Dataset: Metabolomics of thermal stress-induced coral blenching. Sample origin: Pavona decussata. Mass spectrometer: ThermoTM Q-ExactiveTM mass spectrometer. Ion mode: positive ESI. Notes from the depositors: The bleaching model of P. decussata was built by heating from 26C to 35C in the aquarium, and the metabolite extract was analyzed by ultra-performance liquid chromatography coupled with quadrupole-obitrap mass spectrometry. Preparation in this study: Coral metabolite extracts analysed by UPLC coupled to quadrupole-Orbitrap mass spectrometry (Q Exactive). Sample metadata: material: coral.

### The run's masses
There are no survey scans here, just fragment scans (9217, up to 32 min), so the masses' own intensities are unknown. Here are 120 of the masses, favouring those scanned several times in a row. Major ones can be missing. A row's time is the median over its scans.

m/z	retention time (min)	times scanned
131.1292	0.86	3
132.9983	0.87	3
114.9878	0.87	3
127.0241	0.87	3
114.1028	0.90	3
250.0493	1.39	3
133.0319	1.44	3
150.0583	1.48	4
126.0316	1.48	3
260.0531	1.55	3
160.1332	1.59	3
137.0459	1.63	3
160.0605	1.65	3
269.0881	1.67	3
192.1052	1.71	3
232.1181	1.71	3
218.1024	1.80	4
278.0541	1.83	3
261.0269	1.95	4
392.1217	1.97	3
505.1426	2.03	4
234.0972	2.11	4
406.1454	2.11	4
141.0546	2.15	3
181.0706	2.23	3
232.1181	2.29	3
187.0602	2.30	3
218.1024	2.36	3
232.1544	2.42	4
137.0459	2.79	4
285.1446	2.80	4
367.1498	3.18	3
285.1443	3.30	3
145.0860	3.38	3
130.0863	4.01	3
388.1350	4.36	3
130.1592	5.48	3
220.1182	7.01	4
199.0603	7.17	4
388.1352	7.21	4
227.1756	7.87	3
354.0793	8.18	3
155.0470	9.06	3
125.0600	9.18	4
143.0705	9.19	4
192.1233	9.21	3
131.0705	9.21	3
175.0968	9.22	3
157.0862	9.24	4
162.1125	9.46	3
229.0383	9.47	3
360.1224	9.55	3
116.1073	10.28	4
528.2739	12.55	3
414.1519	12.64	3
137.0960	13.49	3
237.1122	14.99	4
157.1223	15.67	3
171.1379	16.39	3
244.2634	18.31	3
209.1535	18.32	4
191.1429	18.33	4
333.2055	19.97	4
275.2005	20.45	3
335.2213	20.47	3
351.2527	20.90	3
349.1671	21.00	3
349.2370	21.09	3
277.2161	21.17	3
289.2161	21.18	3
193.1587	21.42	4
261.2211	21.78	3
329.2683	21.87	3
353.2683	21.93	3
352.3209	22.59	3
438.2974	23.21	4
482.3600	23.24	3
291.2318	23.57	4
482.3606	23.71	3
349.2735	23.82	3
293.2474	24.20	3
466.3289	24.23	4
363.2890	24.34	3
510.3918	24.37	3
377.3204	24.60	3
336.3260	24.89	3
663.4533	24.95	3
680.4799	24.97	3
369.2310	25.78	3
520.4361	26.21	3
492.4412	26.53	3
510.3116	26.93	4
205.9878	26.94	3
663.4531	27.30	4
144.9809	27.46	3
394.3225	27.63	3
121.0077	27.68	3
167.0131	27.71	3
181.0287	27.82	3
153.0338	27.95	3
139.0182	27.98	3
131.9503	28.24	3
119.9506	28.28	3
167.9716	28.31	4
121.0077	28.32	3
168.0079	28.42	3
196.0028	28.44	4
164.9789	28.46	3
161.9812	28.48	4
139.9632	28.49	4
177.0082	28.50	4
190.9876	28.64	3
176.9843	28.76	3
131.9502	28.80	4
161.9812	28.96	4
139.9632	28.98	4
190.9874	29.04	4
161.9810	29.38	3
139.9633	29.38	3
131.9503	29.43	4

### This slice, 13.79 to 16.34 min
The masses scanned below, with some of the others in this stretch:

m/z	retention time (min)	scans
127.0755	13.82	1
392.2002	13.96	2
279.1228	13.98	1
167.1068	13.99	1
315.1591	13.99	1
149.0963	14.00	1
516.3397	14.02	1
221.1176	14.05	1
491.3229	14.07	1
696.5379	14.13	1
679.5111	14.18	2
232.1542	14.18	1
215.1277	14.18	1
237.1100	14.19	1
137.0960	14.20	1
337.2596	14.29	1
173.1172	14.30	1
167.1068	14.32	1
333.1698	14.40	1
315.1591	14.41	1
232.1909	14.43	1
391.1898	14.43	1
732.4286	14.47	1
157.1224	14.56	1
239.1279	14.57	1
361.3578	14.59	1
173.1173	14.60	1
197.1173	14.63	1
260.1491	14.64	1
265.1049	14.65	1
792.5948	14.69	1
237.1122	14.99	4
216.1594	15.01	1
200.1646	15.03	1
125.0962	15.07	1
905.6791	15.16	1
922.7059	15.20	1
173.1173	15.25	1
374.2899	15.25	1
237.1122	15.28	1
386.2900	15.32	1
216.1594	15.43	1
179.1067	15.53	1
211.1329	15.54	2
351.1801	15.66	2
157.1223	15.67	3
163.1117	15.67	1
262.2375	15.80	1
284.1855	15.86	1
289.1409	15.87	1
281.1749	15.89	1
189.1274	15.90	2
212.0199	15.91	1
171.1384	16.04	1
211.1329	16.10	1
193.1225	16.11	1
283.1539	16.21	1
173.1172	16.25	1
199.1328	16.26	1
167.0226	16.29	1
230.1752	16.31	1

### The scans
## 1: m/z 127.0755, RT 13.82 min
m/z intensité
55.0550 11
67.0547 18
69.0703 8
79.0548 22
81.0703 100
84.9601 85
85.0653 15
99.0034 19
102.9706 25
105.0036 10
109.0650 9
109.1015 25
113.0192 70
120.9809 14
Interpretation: C7H11O2+; most likely C7H10O2 as [M+H]+. No structure assigned. Some main peaks are unassigned, so the spectrum may be mixed.

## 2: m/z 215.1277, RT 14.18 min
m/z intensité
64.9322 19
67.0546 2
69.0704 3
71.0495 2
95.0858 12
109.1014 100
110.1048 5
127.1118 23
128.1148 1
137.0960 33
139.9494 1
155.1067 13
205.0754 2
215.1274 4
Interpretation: C11H19O4+; most likely C11H18O4 as [M+H]+. No structure assigned. Estimated probability 0.94.
Peak assignments:
m/z 215.1274 C11H19O4+ precursor
m/z 155.1067 C9H15O2+ (C2H4O2 lost)
m/z 137.0960 C9H13O+ (C2H6O3 lost)
m/z 127.1118 C8H15O+ (C3H4O3 lost)
m/z 109.1014 C8H13+
m/z 95.0858 C7H11+

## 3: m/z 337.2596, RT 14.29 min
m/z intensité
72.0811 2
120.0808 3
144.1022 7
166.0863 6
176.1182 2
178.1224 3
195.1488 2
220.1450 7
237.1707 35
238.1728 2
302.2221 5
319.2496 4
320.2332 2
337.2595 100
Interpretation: Ion formula probably C18H33N4O2+. Estimated probability 0.76.
Peak assignments:
m/z 337.2595 C18H33N4O2+ precursor
m/z 320.2332 C18H30N3O2+ (NH3 lost)
m/z 319.2496 C18H31N4O+ (H2O lost)
m/z 237.1707 C12H21N4O+
m/z 220.1450 C12H18N3O+
m/z 195.1488 C11H19N2O+
m/z 178.1224 C11H16NO+
m/z 176.1182 C10H14N3+
m/z 166.0863 C9H12NO2+
m/z 144.1022 C7H14NO2+
m/z 120.0808 C8H10N+
m/z 72.0811 C4H10N+

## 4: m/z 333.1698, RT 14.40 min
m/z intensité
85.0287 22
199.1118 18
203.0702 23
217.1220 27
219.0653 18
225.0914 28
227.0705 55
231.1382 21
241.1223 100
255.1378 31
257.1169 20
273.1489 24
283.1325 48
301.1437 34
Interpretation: Composition C19H25O5+; not identified further. Estimated probability 0.92.
Peak assignments:
m/z 301.1437 C18H21O4+ (CH4O lost)
m/z 283.1325 C18H19O3+
m/z 273.1489 C17H21O3+ (C2H4O2 lost)
m/z 257.1169 C16H17O3+ (C3H8O2 lost)
m/z 255.1378 C17H19O2+ (C2H6O3 lost)
m/z 241.1223 C16H17O2+ (C3H8O3 lost)
m/z 231.1382 C15H19O2+
m/z 219.0653 C12H11O4+
m/z 217.1220 C14H17O2+
m/z 203.0702 C12H11O3+
m/z 199.1118 C14H15O+
m/z 85.0287 C4H5O2+

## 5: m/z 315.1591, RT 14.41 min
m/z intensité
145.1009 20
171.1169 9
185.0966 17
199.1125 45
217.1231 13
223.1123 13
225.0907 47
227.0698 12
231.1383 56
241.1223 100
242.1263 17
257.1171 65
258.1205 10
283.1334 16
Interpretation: Composition C19H23O4+; not identified further. Estimated probability 0.96.
Peak assignments:
m/z 283.1334 C18H19O3+ (CH4O lost)
m/z 257.1171 C16H17O3+ (C3H6O lost)
m/z 241.1223 C16H17O2+ (C3H6O2 lost)
m/z 231.1383 C15H19O2+ (C4H4O2 lost)
m/z 227.0698 C14H11O3+ (C5H12O lost)
m/z 225.0907 C15H13O2+ (C4H10O2 lost)
m/z 223.1123 C16H15O+ (C3H8O3 lost)
m/z 217.1231 C14H17O2+ (C5H6O2 lost)
m/z 199.1125 C14H15O+
m/z 185.0966 C13H13O+
m/z 171.1169 C13H15+
m/z 145.1009 C11H13+

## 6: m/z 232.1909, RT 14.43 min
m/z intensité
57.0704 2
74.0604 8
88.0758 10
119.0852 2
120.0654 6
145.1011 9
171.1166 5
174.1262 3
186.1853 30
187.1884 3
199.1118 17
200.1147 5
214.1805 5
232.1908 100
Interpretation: C12H26NO3+; most likely C12H25NO3 as [M+H]+. No structure assigned. Estimated probability 0.99.
Peak assignments:
m/z 232.1908 C12H26NO3+ precursor
m/z 214.1805 C12H24NO2+ (H2O lost)
m/z 186.1853 C11H24NO+ (CH2O2 lost)
m/z 120.0654 C4H10NO3+
m/z 119.0852 C9H11+
m/z 88.0758 C4H10NO+
m/z 74.0604 C3H8NO+
m/z 57.0704 C4H9+
Chance of each structure for C12H25NO3 [M+H]+:
CCCCCCCCN(CCO)CC(=O)O (in silico), p=0.16
none of these, p=0.84

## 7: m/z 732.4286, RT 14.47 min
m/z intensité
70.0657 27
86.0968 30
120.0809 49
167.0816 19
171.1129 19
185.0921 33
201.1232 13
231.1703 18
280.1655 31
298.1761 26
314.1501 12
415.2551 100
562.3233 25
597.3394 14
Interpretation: C36H58N7O9+; most likely C36H57N7O9 as [M+H]+. No structure assigned. Estimated probability 0.91.
Peak assignments:
m/z 597.3394 C31H45N6O6+
m/z 562.3233 C28H44N5O7+
m/z 415.2551 C19H35N4O6+
m/z 314.1501 C17H20N3O3+
m/z 298.1761 C14H24N3O4+
m/z 280.1655 C14H22N3O3+
m/z 231.1703 C11H23N2O3+
m/z 201.1232 C9H17N2O3+
m/z 185.0921 C8H13N2O3+
m/z 171.1129 C8H15N2O2+
m/z 167.0816 C8H11N2O2+
m/z 120.0809 C8H10N+
m/z 86.0968 C5H12N+
m/z 70.0657 C4H8N+

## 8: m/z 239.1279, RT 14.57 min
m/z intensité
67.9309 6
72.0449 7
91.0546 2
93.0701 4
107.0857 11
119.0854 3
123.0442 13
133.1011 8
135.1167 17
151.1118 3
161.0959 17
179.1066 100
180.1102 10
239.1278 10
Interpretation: C13H19O4+; most likely C13H18O4 as [M+H]+. No structure assigned. Estimated probability 0.95.
Peak assignments:
m/z 239.1278 C13H19O4+ precursor
m/z 179.1066 C11H15O2+ (C2H4O2 lost)
m/z 161.0959 C11H13O+ (C2H6O3 lost)
m/z 135.1167 C10H15+
m/z 133.1011 C10H13+
m/z 123.0442 C7H7O2+
m/z 107.0857 C8H11+
Chance of each structure for C13H18O4 [M+H]+:
CC(=O)OC1CC(C)(C)C2=CC(=O)OC2(C)C1 (in silico), p=0.17
CC(=O)OC1CCC2(C)OC(=O)C=C2C1(C)C, p=0.08
none of these, p=0.75

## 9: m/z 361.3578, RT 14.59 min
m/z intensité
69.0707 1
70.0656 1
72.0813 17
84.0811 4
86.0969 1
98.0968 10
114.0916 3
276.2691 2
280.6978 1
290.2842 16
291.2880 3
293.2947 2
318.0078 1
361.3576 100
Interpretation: Composition C24H45N2+; not identified further. Estimated probability 0.96.
Peak assignments:
m/z 361.3576 C24H45N2+ precursor
m/z 293.2947 C19H37N2+ (C5H8 lost)
m/z 290.2842 C20H36N+ (C4H9N lost)
m/z 276.2691 C19H34N+ (C5H11N lost)
m/z 98.0968 C6H12N+
m/z 86.0969 C5H12N+
m/z 84.0811 C5H10N+
m/z 72.0813 C4H10N+
m/z 70.0656 C4H8N+
m/z 69.0707 C5H9+

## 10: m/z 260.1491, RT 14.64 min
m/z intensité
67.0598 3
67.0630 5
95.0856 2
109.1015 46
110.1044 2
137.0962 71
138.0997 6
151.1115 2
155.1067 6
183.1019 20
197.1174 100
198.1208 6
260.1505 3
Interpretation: C12H22NO5+; most likely C12H18O5 as [M+NH4]+. No structure assigned. Estimated probability 0.98.
Peak assignments:
m/z 260.1505 C12H22NO5+ precursor
m/z 197.1174 C11H17O3+ (CH5NO2 lost)
m/z 183.1019 C10H15O3+ (C2H7NO2 lost)
m/z 155.1067 C9H15O2+
m/z 137.0962 C9H13O+
m/z 109.1015 C8H13+

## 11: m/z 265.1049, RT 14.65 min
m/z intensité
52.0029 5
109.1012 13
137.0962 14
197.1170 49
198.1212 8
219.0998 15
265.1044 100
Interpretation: Appears at about the same time as scan 10, and the two masses fit one molecule, C12H18O5, as [M+NH4]+ there and [M+Na]+ here. The ion is then C12H18NaO5+.
Peak assignments:
m/z 265.1044 C12H18NaO5+ precursor
m/z 219.0998 C11H16NaO3+ (CH2O2 lost)
m/z 197.1170 C11H17O3+ (CHNaO2 lost)
m/z 137.0962 C9H13O+
m/z 109.1012 C8H13+

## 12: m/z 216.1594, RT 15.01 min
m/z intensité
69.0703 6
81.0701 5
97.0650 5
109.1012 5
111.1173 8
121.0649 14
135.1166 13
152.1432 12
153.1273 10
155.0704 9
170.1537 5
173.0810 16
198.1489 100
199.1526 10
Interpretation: C11H22NO3+; most likely C11H21NO3 as [M+H]+. No structure assigned. Estimated probability 0.85.
Peak assignments:
m/z 198.1489 C11H20NO2+ (H2O lost)
m/z 170.1537 C10H20NO+ (CH2O2 lost)
m/z 153.1273 C10H17O+ (CH5NO2 lost)
m/z 152.1432 C10H18N+ (CH2O2 + H2O lost)
m/z 135.1166 C10H15+
m/z 121.0649 C8H9O+
m/z 111.1173 C8H15+
m/z 109.1012 C8H13+
m/z 97.0650 C6H9O+
m/z 81.0701 C6H9+
m/z 69.0703 C5H9+

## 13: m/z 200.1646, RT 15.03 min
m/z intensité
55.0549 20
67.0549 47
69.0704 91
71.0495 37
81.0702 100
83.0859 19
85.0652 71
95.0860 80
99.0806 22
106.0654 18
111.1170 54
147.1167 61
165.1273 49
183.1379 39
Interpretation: Composition C11H22NO2+; not identified further. Estimated probability 0.98.
Peak assignments:
m/z 183.1379 C11H19O2+ (NH3 lost)
m/z 165.1273 C11H17O+ (H2O + NH3 lost)
m/z 147.1167 C11H15+ (2 H2O + NH3 lost)
m/z 111.1170 C8H15+ (C3H7NO2 lost)
m/z 106.0654 C7H8N+
m/z 99.0806 C6H11O+
m/z 95.0860 C7H11+
m/z 85.0652 C5H9O+
m/z 83.0859 C6H11+
m/z 81.0702 C6H9+
m/z 71.0495 C4H7O+
m/z 69.0704 C5H9+
m/z 67.0549 C5H7+
m/z 55.0549 C4H7+

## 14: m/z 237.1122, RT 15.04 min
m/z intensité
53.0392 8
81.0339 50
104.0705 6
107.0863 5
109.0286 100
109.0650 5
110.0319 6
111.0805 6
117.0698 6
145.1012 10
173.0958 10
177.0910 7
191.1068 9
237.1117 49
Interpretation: C13H17O4+; most likely C13H16O4 as [M+H]+. No structure assigned. Estimated probability 0.71.
Peak assignments:
m/z 237.1117 C13H17O4+ precursor
m/z 191.1068 C12H15O2+ (CH2O2 lost)
m/z 177.0910 C11H13O2+ (C2H4O2 lost)
m/z 173.0958 C12H13O+ (CH2O2 + H2O lost)
m/z 145.1012 C11H13+ (C2H4O4 lost)
m/z 117.0698 C9H9+
m/z 111.0805 C7H11O+
m/z 109.0650 C7H9O+
m/z 109.0286 C6H5O2+
m/z 107.0863 C8H11+
m/z 81.0339 C5H5O+
m/z 53.0392 C4H5+
Chance of each structure for C13H16O4 [M+H]+:
O=Cc1ccc(COC(=O)C2CCCCC2)o1 (in silico), p=0.09
[5-[(5-ethylfuran-2-yl)methoxymethyl]furan-2-yl]methanol, CCc1ccc(COCc2ccc(CO)o2)o1, p=0.04
none of these, p=0.87

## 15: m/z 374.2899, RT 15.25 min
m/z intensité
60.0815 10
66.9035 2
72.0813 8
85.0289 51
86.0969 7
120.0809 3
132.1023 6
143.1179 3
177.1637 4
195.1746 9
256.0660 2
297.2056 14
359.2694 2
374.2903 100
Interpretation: Level 3: CAR 13:0;O | C20H39NO5 | [M+H]+. The places of the oxygens and of any double bond are not determined.
Peak assignments:
m/z 374.2903 C20H40NO5+ precursor
m/z 297.2056 C17H29O4+
m/z 195.1746 C13H23O+
m/z 177.1637 C13H21+
m/z 132.1023 C6H14NO2+
m/z 120.0809 C8H10N+
m/z 86.0969 C5H12N+
m/z 85.0289 C4H5O2+
m/z 72.0813 C4H10N+
m/z 60.0815 C3H10N+

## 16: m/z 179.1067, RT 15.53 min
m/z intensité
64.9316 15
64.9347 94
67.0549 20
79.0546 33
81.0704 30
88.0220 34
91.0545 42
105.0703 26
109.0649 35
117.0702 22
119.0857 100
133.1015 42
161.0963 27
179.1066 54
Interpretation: Composition C11H15O2+; not identified further. Estimated probability 0.99.
Peak assignments:
m/z 179.1066 C11H15O2+ precursor
m/z 161.0963 C11H13O+ (H2O lost)
m/z 133.1015 C10H13+ (CH2O2 lost)
m/z 119.0857 C9H11+ (C2H4O2 lost)
m/z 117.0702 C9H9+ (C2H6O2 lost)
m/z 109.0649 C7H9O+ (C4H6O lost)
m/z 105.0703 C8H9+ (C3H6O2 lost)
m/z 91.0545 C7H7+ (C4H8O2 lost)
m/z 81.0704 C6H9+ (C5H6O2 lost)
m/z 79.0546 C6H7+
m/z 67.0549 C5H7+

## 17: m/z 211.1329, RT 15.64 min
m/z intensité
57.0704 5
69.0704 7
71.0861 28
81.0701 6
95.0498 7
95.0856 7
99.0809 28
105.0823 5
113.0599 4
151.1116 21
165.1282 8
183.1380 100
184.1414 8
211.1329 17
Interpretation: Composition C12H19O3+; not identified further. Estimated probability 1.00.
Peak assignments:
m/z 211.1329 C12H19O3+ precursor
m/z 183.1380 C11H19O2+ (CO lost)
m/z 165.1282 C11H17O+ (CH2O2 lost)
m/z 151.1116 C10H15O+ (C2H4O2 lost)
m/z 113.0599 C6H9O2+ (C6H10O lost)
m/z 99.0809 C6H11O+
m/z 95.0856 C7H11+
m/z 95.0498 C6H7O+
m/z 81.0701 C6H9+
m/z 71.0861 C5H11+
m/z 69.0704 C5H9+
m/z 57.0704 C4H9+

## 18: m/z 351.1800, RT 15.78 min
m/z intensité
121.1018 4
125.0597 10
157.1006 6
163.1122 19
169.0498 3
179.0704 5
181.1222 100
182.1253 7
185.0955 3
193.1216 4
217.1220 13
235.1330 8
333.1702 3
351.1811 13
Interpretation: Ion formula probably C19H27O6+. Estimated probability 0.82.
Peak assignments:
m/z 351.1811 C19H27O6+ precursor
m/z 235.1330 C14H19O3+
m/z 217.1220 C14H17O2+
m/z 181.1222 C11H17O2+
m/z 179.0704 C10H11O3+
m/z 163.1122 C11H15O+
m/z 157.1006 C12H13+
m/z 125.0597 C7H9O2+
Chance of each structure for C19H26O6 [M+H]+:
CC(=CC=C(O)C(=O)O)C(=O)CCC1C(=O)CCC2(C)C(O)CCC12, p=0.24
none of these, p=0.76

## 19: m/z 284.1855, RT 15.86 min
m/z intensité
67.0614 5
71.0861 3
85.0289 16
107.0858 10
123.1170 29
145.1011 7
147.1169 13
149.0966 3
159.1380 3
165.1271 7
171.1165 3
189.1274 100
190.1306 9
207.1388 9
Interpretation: C15H26NO4+; most likely C15H22O4 as [M+NH4]+. No structure assigned. Estimated probability 0.96.
Peak assignments:
m/z 207.1388 C13H19O2+ (C2H7NO2 lost)
m/z 189.1274 C13H17O+
m/z 165.1271 C11H17O+
m/z 147.1169 C11H15+
m/z 145.1011 C11H13+
m/z 123.1170 C9H15+
m/z 107.0858 C8H11+
m/z 85.0289 C4H5O2+

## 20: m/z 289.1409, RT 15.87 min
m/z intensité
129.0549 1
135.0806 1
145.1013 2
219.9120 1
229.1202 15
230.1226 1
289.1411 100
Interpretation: Comes out with scan 19, and together they fit one molecule, C15H22O4, as [M+NH4]+ there and [M+Na]+ here. The ion is then C15H22NaO4+.
Peak assignments:
m/z 289.1411 C15H22NaO4+ precursor
m/z 229.1202 C13H18NaO2+ (C2H4O2 lost)
m/z 145.1013 C11H13+
m/z 135.0806 C9H11O+
m/z 129.0549 C6H9O3+

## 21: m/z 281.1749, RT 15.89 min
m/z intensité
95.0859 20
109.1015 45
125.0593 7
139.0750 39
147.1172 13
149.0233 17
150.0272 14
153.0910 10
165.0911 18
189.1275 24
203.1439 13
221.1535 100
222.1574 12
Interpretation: C16H25O4+; most likely C16H24O4 as [M+H]+. No structure assigned. Estimated probability 0.96.
Peak assignments:
m/z 221.1535 C14H21O2+ (C2H4O2 lost)
m/z 203.1439 C14H19O+ (C2H6O3 lost)
m/z 189.1275 C13H17O+ (C3H8O3 lost)
m/z 165.0911 C10H13O2+
m/z 153.0910 C9H13O2+
m/z 149.0233 C8H5O3+
m/z 147.1172 C11H15+
m/z 139.0750 C8H11O2+
m/z 125.0593 C7H9O2+
m/z 109.1015 C8H13+
m/z 95.0859 C7H11+
Chance of each structure for C16H24O4 [M+H]+:
C=C(C)C(CCC1(C)CCC(OC)=CC1=O)OC(C)=O, p=0.10
COC1=C2C(C(C)C)CCC(C)(OC(C)=O)C2CC1=O, p=0.03
none of these, p=0.87

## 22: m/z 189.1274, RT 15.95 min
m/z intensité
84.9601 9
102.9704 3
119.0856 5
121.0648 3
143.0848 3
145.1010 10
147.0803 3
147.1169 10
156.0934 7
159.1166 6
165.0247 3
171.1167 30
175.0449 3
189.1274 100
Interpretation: Composition C13H17O+; not identified further. Estimated probability 1.00.
Peak assignments:
m/z 189.1274 C13H17O+ precursor
m/z 171.1167 C13H15+ (H2O lost)
m/z 159.1166 C12H15+ (CH2O lost)
m/z 156.0934 C12H12+•
m/z 147.1169 C11H15+ (C2H2O lost)
m/z 147.0803 C10H11O+ (C3H6 lost)
m/z 145.1010 C11H13+ (C2H4O lost)
m/z 121.0648 C8H9O+ (C5H8 lost)
m/z 119.0856 C9H11+ (C4H6O lost)

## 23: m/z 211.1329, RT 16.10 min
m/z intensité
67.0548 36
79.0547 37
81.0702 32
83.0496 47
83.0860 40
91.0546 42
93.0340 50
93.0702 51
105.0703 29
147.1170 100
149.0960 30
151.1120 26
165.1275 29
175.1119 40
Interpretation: C12H19O3+; most likely C12H18O3 as [M+H]+. No structure assigned. Estimated probability 0.70.
Peak assignments:
m/z 175.1119 C12H15O+ (2 H2O lost)
m/z 165.1275 C11H17O+ (CH2O2 lost)
m/z 151.1120 C10H15O+ (C2H4O2 lost)
m/z 149.0960 C10H13O+ (C2H6O2 lost)
m/z 147.1170 C11H15+ (CH2O2 + H2O lost)
m/z 105.0703 C8H9+
m/z 93.0702 C7H9+
m/z 93.0340 C6H5O+
m/z 91.0546 C7H7+
m/z 83.0860 C6H11+
m/z 83.0496 C5H7O+
m/z 81.0702 C6H9+
m/z 79.0547 C6H7+
m/z 67.0548 C5H7+

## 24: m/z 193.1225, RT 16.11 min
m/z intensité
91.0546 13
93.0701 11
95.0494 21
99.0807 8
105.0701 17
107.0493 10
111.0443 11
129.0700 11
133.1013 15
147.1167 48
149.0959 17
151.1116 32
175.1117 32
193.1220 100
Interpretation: Appears at about the same time as scan 23, and together they fit one molecule, C12H18O3, as [M+H]+ there and [M+H-H2O]+ here. So this ion is probably C12H17O2+.
Peak assignments:
m/z 193.1220 C12H17O2+ precursor
m/z 175.1117 C12H15O+ (H2O lost)
m/z 151.1116 C10H15O+ (C2H2O lost)
m/z 149.0959 C10H13O+ (C2H4O lost)
m/z 147.1167 C11H15+ (CH2O2 lost)
m/z 133.1013 C10H13+ (C2H4O2 lost)
m/z 129.0700 C10H9+
m/z 111.0443 C6H7O2+ (C6H10 lost)
m/z 107.0493 C7H7O+ (C5H10O lost)
m/z 105.0701 C8H9+ (C4H8O2 lost)
m/z 99.0807 C6H11O+ (C6H6O lost)
m/z 95.0494 C6H7O+ (C6H10O lost)
m/z 93.0701 C7H9+
m/z 91.0546 C7H7+

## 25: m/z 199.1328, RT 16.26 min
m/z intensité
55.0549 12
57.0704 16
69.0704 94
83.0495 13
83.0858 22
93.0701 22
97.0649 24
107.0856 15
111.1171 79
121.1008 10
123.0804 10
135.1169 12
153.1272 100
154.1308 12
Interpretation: Level 3: related to the [M+H-H2O]+ ion of 10-Hydroxydecanoic acid, O=C(O)CCCCCCCCCO, with +CO (+27.9949 Da). Ion formula C11H19O3+. The scaffold is a hypothesis.
Peak assignments:
m/z 153.1272 C10H17O+ (CH2O2 lost)
m/z 135.1169 C10H15+ (CH2O2 + H2O lost)
m/z 123.0804 C8H11O+ (C3H8O2 lost)
m/z 111.1171 C8H15+ (C3H4O3 lost)
m/z 107.0856 C8H11+ (C3H8O3 lost)
m/z 97.0649 C6H9O+
m/z 93.0701 C7H9+
m/z 83.0858 C6H11+
m/z 83.0495 C5H7O+
m/z 69.0704 C5H9+
m/z 57.0704 C4H9+
m/z 55.0549 C4H7+

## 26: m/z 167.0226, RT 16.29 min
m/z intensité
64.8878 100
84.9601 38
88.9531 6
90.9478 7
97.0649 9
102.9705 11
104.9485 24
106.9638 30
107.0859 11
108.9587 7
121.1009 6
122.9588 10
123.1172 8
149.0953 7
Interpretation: Likely inorganic or metal-containing ion. Estimated probability 0.80.

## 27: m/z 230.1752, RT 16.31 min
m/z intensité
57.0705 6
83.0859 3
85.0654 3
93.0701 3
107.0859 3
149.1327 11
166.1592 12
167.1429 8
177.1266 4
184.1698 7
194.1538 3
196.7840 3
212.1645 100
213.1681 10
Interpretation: C12H24NO3+; most likely C12H23NO3 as [M+H]+. No structure assigned. Estimated probability 0.95. Class: Fatty Acyls.
Peak assignments:
m/z 212.1645 C12H22NO2+ (H2O lost)
m/z 184.1698 C11H22NO+ (CH2O2 lost)
m/z 167.1429 C11H19O+ (CH5NO2 lost)
m/z 166.1592 C11H20N+ (CH2O2 + H2O lost)
m/z 149.1327 C11H17+
m/z 57.0705 C4H9+
Chance of each structure for C12H23NO3 [M+H]+:
12-amino-12-oxododecanoic acid, NC(=O)CCCCCCCCCCC(=O)O (in silico), p=0.21
none of these, p=0.79

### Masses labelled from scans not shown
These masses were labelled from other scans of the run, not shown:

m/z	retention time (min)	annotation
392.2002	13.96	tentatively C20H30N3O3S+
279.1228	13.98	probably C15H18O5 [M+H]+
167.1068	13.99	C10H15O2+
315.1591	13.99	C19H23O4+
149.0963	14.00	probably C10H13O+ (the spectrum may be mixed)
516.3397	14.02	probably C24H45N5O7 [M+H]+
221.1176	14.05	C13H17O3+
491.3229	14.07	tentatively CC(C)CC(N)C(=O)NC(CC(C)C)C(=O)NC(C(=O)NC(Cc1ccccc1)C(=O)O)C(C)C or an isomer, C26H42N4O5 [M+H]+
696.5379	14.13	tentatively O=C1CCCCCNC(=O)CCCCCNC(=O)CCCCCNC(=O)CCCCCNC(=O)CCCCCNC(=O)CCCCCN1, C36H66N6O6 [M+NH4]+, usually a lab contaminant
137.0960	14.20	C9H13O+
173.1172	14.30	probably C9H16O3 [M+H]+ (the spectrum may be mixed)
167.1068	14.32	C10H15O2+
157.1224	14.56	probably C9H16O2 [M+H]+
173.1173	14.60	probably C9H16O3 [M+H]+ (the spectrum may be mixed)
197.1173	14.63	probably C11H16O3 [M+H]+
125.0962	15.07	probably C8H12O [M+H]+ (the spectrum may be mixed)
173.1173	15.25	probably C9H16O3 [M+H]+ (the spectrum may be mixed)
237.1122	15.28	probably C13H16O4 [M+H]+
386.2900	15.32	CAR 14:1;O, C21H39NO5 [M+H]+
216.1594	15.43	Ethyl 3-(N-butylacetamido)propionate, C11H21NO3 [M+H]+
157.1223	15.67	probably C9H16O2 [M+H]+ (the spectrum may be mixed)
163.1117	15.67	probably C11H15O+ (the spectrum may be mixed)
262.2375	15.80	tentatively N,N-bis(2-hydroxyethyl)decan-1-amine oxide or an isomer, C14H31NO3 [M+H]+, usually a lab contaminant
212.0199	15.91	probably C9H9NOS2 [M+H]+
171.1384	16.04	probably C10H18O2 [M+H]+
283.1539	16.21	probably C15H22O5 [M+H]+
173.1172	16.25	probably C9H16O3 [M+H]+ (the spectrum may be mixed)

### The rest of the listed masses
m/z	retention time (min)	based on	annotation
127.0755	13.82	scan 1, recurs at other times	probably C7H10O2 [M+H]+ (the spectrum may be mixed) (perhaps background, or a peak's tail)
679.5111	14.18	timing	probably [M+H]+ of the molecule that gives 696.5379 (C36H66N6O6), usually a lab contaminant
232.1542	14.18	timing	probably [M+NH4]+ of the molecule that gives 215.1277 (C11H18O4)
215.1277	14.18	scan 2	probably C11H18O4 [M+H]+
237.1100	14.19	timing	probably [M+Na]+ of the molecule that gives 215.1277 (C11H18O4)
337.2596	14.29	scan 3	tentatively C18H33N4O2+
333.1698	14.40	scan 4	C19H25O5+
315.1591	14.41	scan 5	C19H23O4+
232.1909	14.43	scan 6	probably C12H25NO3 [M+H]+
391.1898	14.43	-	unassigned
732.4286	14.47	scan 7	probably C36H57N7O9 [M+H]+
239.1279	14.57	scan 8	probably C13H18O4 [M+H]+
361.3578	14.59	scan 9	C24H45N2+
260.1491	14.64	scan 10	probably C12H18O5 [M+NH4]+
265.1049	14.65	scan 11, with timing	probably [M+Na]+ of the molecule that gives 260.1491 (C12H18O5)
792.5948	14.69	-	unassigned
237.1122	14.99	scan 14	probably C13H16O4 [M+H]+
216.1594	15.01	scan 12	probably C11H21NO3 [M+H]+
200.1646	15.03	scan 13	C11H22NO2+
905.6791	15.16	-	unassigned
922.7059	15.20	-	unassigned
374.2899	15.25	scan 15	CAR 13:0;O, C20H39NO5 [M+H]+
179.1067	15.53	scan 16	C11H15O2+
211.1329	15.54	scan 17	C12H19O3+
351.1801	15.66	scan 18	tentatively C19H27O6+
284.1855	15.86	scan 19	probably C15H22O4 [M+NH4]+
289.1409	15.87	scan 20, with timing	probably [M+Na]+ of the molecule that gives 284.1855 (C15H22O4)
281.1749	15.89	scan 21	probably C16H24O4 [M+H]+
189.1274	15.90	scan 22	C13H17O+
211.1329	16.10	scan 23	probably C12H18O3 [M+H]+
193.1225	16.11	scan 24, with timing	probably [M+H-H2O]+ of the molecule that gives 211.1329 (C12H18O3)
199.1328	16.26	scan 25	C11H19O3+
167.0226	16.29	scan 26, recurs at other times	probably an inorganic or metal-containing ion (perhaps background, or a peak's tail)
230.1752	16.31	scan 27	probably C12H23NO3 [M+H]+

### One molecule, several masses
- At 14.13 min, 2 masses probably come from one molecule, tentatively O=C1CCCCCNC(=O)CCCCCNC(=O)CCCCCNC(=O)CCCCCNC(=O)CCCCCNC(=O)CCCCCN1 (C36H66N6O6), usually a lab contaminant: 696.5379 [M+NH4]+ and 679.5111 [M+H]+.
- At 14.18 min, 3 masses probably come from one molecule, C11H18O4: 215.1277 [M+H]+, 237.1100 [M+Na]+ and 232.1542 [M+NH4]+.
- At 14.64 min, 2 masses probably come from one molecule, C12H18O5: 260.1491 [M+NH4]+ and 265.1049 [M+Na]+.
- At 15.86 min, 2 masses probably come from one molecule, C15H22O4: 284.1855 [M+NH4]+ and 289.1409 [M+Na]+.
- At 16.10 min, 2 masses probably come from one molecule, C12H18O3: 211.1329 [M+H]+ and 193.1225 [M+H-H2O]+.